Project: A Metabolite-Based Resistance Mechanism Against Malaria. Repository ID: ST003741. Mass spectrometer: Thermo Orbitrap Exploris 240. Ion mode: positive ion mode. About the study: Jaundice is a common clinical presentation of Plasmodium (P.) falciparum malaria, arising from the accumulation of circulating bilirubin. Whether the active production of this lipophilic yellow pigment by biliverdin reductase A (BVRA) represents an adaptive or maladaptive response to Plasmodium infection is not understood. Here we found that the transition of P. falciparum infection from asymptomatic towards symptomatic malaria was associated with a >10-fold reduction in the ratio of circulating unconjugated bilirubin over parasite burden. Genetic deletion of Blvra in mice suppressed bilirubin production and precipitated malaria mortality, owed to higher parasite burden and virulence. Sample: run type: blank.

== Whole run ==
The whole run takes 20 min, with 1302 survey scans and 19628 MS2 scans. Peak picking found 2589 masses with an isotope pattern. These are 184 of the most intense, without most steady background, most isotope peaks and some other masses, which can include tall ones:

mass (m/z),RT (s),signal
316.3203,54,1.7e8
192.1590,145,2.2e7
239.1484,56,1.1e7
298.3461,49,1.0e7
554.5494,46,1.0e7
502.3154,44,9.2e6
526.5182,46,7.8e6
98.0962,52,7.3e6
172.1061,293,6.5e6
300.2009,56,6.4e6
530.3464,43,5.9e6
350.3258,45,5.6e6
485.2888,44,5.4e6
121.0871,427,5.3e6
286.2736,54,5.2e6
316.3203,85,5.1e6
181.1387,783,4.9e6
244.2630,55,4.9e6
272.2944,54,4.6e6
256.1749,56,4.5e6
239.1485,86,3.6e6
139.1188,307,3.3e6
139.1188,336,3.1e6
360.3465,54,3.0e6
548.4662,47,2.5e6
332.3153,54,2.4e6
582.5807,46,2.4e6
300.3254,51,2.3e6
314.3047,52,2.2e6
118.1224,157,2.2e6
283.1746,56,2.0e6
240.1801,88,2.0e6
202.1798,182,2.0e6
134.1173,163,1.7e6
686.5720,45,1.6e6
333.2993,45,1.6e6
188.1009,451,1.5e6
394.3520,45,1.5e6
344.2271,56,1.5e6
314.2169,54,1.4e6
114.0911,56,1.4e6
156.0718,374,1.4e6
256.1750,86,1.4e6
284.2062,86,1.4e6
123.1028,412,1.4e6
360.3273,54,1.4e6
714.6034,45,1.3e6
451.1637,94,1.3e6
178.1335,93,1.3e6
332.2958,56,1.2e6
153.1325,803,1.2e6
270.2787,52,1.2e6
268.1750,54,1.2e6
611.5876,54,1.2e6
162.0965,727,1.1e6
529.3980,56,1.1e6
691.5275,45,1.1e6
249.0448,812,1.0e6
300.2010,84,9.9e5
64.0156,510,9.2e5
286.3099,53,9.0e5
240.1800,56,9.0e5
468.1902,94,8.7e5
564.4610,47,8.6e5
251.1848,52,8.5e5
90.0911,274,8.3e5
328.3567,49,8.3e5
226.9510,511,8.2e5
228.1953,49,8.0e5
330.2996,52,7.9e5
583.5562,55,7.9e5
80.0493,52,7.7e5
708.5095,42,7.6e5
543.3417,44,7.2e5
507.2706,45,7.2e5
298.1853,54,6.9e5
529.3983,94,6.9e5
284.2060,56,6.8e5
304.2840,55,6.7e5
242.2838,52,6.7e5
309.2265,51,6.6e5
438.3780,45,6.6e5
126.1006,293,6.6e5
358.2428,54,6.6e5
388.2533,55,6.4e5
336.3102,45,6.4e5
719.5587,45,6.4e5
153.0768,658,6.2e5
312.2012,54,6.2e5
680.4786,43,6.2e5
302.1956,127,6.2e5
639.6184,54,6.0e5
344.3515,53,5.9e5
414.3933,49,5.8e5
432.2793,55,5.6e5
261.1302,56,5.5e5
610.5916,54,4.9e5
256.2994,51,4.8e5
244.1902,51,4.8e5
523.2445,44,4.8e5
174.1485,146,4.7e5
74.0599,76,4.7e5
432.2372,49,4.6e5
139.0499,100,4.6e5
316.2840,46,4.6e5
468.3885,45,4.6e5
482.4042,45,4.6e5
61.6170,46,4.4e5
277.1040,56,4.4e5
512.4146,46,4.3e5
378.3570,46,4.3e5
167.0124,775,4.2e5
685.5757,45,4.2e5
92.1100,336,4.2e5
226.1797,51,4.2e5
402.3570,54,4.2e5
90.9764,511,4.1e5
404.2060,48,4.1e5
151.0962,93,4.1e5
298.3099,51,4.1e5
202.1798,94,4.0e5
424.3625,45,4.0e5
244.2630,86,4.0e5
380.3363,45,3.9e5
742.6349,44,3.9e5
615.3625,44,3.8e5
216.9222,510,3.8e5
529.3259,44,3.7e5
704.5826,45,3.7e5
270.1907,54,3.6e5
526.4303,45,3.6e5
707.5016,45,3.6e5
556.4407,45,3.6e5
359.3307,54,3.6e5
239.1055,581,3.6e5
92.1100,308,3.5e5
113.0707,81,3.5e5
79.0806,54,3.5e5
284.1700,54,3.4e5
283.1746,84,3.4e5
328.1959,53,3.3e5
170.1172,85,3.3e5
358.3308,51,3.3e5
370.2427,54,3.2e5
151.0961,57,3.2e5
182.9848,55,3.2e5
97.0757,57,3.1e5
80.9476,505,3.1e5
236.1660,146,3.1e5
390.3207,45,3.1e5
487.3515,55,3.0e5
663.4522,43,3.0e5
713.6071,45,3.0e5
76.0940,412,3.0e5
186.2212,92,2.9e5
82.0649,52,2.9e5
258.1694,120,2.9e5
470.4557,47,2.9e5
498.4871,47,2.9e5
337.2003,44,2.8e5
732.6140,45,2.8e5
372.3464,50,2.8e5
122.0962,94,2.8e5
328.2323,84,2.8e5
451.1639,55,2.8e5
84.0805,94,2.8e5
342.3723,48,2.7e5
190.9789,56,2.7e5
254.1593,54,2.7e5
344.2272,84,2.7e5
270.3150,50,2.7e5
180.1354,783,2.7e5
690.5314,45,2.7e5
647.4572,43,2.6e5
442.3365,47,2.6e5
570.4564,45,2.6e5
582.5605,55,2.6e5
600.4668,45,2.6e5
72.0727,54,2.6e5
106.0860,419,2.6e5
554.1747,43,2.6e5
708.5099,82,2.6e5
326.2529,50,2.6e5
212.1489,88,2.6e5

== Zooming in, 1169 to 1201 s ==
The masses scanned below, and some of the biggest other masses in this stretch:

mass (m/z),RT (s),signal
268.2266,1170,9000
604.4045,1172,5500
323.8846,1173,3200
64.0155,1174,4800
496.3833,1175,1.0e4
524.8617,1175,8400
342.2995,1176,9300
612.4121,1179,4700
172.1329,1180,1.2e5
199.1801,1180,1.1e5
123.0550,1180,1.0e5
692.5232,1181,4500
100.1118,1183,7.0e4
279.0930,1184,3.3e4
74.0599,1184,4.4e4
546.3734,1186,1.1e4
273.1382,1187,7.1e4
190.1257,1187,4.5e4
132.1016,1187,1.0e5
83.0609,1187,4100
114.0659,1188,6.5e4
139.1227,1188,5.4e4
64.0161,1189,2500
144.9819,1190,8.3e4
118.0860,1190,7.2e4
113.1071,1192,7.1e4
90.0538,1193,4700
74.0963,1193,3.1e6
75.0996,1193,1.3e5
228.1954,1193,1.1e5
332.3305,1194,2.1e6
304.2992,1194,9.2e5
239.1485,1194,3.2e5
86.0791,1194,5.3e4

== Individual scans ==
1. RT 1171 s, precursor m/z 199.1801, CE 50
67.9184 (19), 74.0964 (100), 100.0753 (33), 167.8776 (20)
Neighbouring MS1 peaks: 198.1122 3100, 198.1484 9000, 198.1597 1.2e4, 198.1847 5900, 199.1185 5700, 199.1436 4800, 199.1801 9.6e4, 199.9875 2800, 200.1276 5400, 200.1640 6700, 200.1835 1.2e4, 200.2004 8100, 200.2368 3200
Ion formula C11H23N2O+; adduct and structure open. Confidence 0.93. Likely class: Organic carbonic acids and derivatives.
Structure candidates for C11H22N2O [M+H]+, most likely first:
3-cyclohexyl-1,1-diethylurea, CCN(CC)C(=O)NC1CCCCC1, p=0.26
not listed, p=0.74
Peak assignments:
100.0753 = C5H10NO+
74.0964 = C4H12N+

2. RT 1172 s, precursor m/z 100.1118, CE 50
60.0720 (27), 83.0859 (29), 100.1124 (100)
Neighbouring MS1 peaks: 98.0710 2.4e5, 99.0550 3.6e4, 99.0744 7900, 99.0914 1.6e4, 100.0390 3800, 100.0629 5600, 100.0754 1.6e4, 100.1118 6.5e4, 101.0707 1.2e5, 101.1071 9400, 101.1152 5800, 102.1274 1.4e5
Ion formula C6H14N+; adduct and structure open. A better scan would help confirm this. Confidence 0.98.
Peak assignments:
100.1124 = C6H14N+ precursor
83.0859 = C6H11+

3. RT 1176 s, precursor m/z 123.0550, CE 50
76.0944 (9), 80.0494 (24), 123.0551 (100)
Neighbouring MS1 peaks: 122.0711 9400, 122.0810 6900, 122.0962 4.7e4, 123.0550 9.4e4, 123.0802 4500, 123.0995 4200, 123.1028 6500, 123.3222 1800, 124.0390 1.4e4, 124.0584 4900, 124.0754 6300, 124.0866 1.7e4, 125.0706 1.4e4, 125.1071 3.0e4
Likely formula C6H6N2O ([M+H]+, ion C6H7N2O+). A better scan would help confirm this. Confidence 0.79.
Structure candidates for C6H6N2O [M+H]+, most likely first:
Nicotinamide, NC(=O)c1cccnc1, p=0.39
Isonicotinamide, NC(=O)c1ccncc1, p=0.08
4H-pyrrolo[1,2-e][1,2,5]oxadiazine, C1=NOc2cccn2C1, p=0.08
not listed, p=0.45
Peak assignments:
123.0551 = C6H7N2O+ precursor
80.0494 = C5H6N+

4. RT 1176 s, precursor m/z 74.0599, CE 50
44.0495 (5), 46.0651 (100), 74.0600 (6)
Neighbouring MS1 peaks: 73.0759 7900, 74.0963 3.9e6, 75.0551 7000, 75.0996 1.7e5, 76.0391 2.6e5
Likely formula C3H7NO ([M+H]+, ion C3H8NO+). Confidence 0.99. Likely class: Carboxylic acids and derivatives. The spectrum may be mixed.
Structure candidates for C3H7NO [M+H]+, most likely first:
Dimethylformamide, CN(C)C=O, p=0.41
N-Methylacetamide, CNC(C)=O, p=0.03
not listed, p=0.56
Peak assignments:
74.0600 = C3H8NO+ precursor
46.0651 = C2H8N+
44.0495 = C2H6N+

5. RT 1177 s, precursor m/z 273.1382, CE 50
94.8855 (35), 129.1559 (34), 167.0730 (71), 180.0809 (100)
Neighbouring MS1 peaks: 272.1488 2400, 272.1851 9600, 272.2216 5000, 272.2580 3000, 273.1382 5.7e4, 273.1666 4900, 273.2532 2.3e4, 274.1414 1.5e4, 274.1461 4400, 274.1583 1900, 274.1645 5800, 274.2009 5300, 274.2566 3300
Ion formula probably C19H17N2+. Confidence 0.62.
Structure candidates for C19H16N2 [M+H]+, most likely first:
N,N'-diphenylbenzenecarboximidamide, c1ccc(N=C(Nc2ccccc2)c2ccccc2)cc1, p=0.09
N-(benzhydrylideneamino)aniline, c1ccc(NN=C(c2ccccc2)c2ccccc2)cc1, p=0.03
not listed, p=0.88
Peak assignments:
180.0809 = C13H10N+
167.0730 = C12H9N+•

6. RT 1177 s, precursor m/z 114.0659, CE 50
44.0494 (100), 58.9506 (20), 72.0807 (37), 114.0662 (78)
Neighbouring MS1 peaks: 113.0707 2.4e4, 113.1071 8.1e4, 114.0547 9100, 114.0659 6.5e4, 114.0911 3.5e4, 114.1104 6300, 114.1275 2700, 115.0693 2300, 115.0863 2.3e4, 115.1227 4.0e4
Ion formula probably C4H8N3O+. Confidence 0.89.
Structure candidates for C4H7N3O [M+H]+, most likely first:
Creatinine, CN1CC(=O)NC1=N, p=0.26
not listed, p=0.74
Peak assignments:
114.0662 = C4H8N3O+ precursor
44.0494 = C2H6N+

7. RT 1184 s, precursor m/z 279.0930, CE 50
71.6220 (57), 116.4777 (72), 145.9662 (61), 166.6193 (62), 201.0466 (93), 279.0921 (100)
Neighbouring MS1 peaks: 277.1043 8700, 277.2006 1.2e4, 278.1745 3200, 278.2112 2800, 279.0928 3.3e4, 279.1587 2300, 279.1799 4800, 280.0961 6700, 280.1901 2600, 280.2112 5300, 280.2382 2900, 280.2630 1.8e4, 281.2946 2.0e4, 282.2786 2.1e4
Ion formula probably C18H16OP+. A better scan would help confirm this. Much of the strong signal is not assigned to this ion.

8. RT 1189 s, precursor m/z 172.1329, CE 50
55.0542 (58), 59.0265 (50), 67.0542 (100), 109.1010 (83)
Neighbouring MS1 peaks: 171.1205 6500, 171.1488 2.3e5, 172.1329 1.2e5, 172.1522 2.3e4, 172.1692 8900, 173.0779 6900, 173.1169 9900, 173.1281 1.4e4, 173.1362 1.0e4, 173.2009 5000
Ion formula C9H18NO2+; adduct and structure open. Confidence 1.00.
Peak assignments:
109.1010 = C8H13+
67.0542 = C5H7+
55.0542 = C4H7+

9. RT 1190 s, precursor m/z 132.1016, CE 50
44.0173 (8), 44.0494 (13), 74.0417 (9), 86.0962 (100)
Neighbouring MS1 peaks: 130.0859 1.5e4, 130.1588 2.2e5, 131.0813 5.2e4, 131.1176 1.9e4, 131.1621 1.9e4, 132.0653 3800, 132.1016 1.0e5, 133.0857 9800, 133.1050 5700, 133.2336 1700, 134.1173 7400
Likely formula C6H13NO2 ([M+H]+, ion C6H14NO2+). Confidence 0.90. Likely class: Carboxylic acids and derivatives.
Structure candidates for C6H13NO2 [M+H]+, most likely first:
Leucine, CC(C)CC(N)C(=O)O, p=0.26
not listed, p=0.74
Peak assignments:
86.0962 = C5H12N+
44.0494 = C2H6N+

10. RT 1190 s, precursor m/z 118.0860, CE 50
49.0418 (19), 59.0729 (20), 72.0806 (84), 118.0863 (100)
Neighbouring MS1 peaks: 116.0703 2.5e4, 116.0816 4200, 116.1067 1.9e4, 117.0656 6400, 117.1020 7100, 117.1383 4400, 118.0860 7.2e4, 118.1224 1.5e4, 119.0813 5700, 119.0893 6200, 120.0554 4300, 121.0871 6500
Ion formula C5H12NO2+; adduct and structure open. Confidence 0.99. Likely class: Carboxylic acids and derivatives.
Peak assignments:
118.0863 = C5H12NO2+ precursor
72.0806 = C4H10N+

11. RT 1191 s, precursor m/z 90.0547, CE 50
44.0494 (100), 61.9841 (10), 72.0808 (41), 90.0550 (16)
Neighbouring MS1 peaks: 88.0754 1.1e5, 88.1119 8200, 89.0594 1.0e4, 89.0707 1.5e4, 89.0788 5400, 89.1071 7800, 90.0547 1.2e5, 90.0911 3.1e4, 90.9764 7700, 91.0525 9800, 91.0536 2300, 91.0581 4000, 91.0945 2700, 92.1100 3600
Ion formula C3H8NO2+; adduct and structure open. Confidence 1.00.
Peak assignments:
90.0550 = C3H8NO2+ precursor
44.0494 = C2H6N+

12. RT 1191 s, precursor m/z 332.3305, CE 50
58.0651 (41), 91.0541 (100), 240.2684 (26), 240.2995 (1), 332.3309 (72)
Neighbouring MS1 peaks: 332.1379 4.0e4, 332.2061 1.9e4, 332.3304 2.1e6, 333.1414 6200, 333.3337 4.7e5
[M]+ of C23H42N: Benzyl-dimethyl-tetradecylammonium, CCCCCCCCCCCCCC[N+](C)(C)Cc1ccccc1, or an isomer much like it. Confidence 0.97.
Peak assignments:
332.3309 = C23H42N+ precursor
240.2684 = C16H34N+
91.0541 = C7H7+
58.0651 = C3H8N+

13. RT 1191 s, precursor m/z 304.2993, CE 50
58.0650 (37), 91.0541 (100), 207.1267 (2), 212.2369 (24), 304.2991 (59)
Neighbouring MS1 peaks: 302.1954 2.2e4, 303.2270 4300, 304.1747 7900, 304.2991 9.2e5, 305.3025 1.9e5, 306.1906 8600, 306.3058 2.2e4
[M]+ of C21H38N: Benzododecinium, CCCCCCCCCCCC[N+](C)(C)Cc1ccccc1, or an isomer much like it. Confidence 0.97. Likely class: Benzene and substituted derivatives.
Peak assignments:
304.2991 = C21H38N+ precursor
212.2369 = C14H30N+
91.0541 = C7H7+
58.0650 = C3H8N+

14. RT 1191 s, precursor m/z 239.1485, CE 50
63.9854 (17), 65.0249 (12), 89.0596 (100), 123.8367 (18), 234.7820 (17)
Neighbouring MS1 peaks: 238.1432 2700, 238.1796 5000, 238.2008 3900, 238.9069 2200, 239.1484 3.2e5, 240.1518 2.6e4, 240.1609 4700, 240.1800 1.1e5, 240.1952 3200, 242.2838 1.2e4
Ion formula C10H23O6+; adduct and structure open. Confidence 0.93.
Structure candidates for C10H22O6 [M+H]+, most likely first:
pentaethylene glycol, OCCOCCOCCOCCOCCO, p=0.31
not listed, p=0.69
Peak assignments:
89.0596 = C4H9O2+

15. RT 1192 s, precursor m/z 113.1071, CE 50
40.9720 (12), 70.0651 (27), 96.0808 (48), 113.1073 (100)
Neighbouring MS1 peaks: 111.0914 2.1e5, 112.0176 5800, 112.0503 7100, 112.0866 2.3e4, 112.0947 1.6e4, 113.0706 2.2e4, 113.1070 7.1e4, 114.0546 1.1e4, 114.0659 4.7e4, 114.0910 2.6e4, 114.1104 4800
Ion formula C6H13N2+; adduct and structure open. Confidence 1.00.
Peak assignments:
113.1073 = C6H13N2+ precursor
96.0808 = C6H10N+
70.0651 = C4H8N+

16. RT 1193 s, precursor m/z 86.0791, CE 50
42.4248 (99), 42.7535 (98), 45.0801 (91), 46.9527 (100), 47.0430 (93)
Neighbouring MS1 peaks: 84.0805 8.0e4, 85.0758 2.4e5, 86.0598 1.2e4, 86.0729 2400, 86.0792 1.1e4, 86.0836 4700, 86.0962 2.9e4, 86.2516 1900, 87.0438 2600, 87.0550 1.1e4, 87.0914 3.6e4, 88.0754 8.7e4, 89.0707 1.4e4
Ion formula probably C4H9N2+. What was isolated is the M+1 isotope of that ion. The spectrum may be mixed.

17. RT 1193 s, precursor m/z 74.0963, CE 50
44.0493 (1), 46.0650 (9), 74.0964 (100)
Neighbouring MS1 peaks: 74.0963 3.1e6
Ion formula C4H12N+; adduct and structure open. Confidence 1.00. Likely class: Organonitrogen compounds.
Peak assignments:
74.0964 = C4H12N+ precursor
46.0650 = C2H8N+
44.0493 = C2H6N+

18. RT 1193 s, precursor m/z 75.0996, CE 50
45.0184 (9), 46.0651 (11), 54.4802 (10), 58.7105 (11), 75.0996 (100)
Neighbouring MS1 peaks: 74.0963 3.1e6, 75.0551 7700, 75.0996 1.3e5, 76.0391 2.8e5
Ion formula C4H12N+; adduct and structure open. What was isolated is the M+1 isotope of that ion.

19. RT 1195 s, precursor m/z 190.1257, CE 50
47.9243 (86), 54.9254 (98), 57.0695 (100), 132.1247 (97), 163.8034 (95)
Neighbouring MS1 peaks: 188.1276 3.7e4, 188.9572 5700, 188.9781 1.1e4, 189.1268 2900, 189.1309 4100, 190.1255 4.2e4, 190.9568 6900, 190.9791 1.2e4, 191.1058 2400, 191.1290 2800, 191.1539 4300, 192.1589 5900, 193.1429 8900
Ion formula probably C9H20NOS+. Much of the strong signal is not assigned to this ion.

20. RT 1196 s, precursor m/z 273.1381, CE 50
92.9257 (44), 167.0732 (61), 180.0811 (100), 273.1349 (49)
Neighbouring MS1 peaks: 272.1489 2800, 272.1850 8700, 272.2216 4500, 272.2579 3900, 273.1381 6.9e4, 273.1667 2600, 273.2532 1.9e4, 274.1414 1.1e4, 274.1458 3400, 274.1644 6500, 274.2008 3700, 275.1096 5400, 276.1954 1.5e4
Ion formula probably C19H17N2+. Confidence 0.68.
Structure candidates for C19H16N2 [M+H]+, most likely first:
N,N'-diphenylbenzenecarboximidamide, c1ccc(N=C(Nc2ccccc2)c2ccccc2)cc1, p=0.18
not listed, p=0.82
Peak assignments:
180.0811 = C13H10N+
167.0732 = C12H9N+•

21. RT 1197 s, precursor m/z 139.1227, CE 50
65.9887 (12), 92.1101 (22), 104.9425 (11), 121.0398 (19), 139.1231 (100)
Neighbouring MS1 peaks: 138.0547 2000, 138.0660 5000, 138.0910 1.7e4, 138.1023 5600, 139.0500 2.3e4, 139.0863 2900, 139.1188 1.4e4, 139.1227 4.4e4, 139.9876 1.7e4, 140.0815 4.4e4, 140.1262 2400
Ion formula C8H15N2+; adduct and structure open. A better scan would help confirm this. The spectrum may be mixed.

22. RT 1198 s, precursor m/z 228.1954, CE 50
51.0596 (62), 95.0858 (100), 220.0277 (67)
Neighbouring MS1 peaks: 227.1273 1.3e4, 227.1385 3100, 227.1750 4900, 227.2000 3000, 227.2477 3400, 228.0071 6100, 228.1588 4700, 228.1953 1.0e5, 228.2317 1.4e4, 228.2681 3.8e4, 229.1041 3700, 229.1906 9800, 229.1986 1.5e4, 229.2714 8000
Ion formula C13H26NO2+; adduct and structure open.

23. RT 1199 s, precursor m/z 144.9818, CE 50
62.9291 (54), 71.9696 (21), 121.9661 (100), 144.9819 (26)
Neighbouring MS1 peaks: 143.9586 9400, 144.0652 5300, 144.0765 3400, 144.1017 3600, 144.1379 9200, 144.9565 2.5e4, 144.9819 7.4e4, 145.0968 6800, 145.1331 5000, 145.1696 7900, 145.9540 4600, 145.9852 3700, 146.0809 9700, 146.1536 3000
Reads as inorganic or metal-containing ion. A better scan would help confirm this. Confidence 0.78.

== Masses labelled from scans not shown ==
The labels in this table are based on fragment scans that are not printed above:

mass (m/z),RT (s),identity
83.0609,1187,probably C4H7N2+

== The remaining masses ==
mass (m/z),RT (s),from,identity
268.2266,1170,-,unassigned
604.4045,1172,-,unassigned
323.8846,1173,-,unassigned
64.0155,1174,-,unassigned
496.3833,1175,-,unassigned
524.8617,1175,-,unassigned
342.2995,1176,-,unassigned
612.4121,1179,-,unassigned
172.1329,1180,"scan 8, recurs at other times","C9H18NO2+ (perhaps background, or a peak's tail)"
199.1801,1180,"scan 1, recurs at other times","C11H23N2O+ (perhaps background, or a peak's tail)"
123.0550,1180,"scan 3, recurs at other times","probably C6H6N2O [M+H]+ (perhaps background, or a peak's tail)"
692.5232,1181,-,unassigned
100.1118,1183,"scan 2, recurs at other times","probably C6H14N+ (perhaps background, or a peak's tail)"
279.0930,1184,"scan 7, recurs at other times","tentatively C18H16OP+ (the spectrum may be mixed) (perhaps background, or a peak's tail)"
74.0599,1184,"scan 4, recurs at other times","probably C3H7NO [M+H]+ (the spectrum may be mixed) (perhaps background, or a peak's tail)"
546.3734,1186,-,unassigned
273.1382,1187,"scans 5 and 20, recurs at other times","tentatively C19H17N2+ (perhaps background, or a peak's tail)"
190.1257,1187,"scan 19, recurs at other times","tentatively C9H20NOS+ (the spectrum may be mixed) (perhaps background, or a peak's tail)"
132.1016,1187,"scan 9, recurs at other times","probably C6H13NO2 [M+H]+ (perhaps background, or a peak's tail)"
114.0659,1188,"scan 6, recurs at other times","tentatively C4H8N3O+ (perhaps background, or a peak's tail)"
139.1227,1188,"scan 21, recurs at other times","probably C8H15N2+ (the spectrum may be mixed) (perhaps background, or a peak's tail)"
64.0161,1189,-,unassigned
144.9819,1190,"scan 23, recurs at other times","probably an inorganic or metal-containing ion (perhaps background, or a peak's tail)"
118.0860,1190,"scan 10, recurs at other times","C5H12NO2+ (perhaps background, or a peak's tail)"
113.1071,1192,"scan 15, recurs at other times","C6H13N2+ (perhaps background, or a peak's tail)"
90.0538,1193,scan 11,C3H8NO2+
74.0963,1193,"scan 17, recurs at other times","C4H12N+ (perhaps background, or a peak's tail)"
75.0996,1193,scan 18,perhaps an isotope peak of C4H12N+
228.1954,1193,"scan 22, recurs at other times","probably C13H26NO2+ (perhaps background, or a peak's tail)"
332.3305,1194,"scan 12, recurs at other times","Benzyl-dimethyl-tetradecylammonium or an isomer, C23H42N [M]+, usually a lab contaminant (perhaps background, or a peak's tail)"
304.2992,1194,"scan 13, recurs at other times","Benzododecinium or an isomer, C21H38N [M]+, usually a lab contaminant (perhaps background, or a peak's tail)"
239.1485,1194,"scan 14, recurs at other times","C10H23O6+ (perhaps background, or a peak's tail)"
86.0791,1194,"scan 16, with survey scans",probably an isotope peak of 85.0758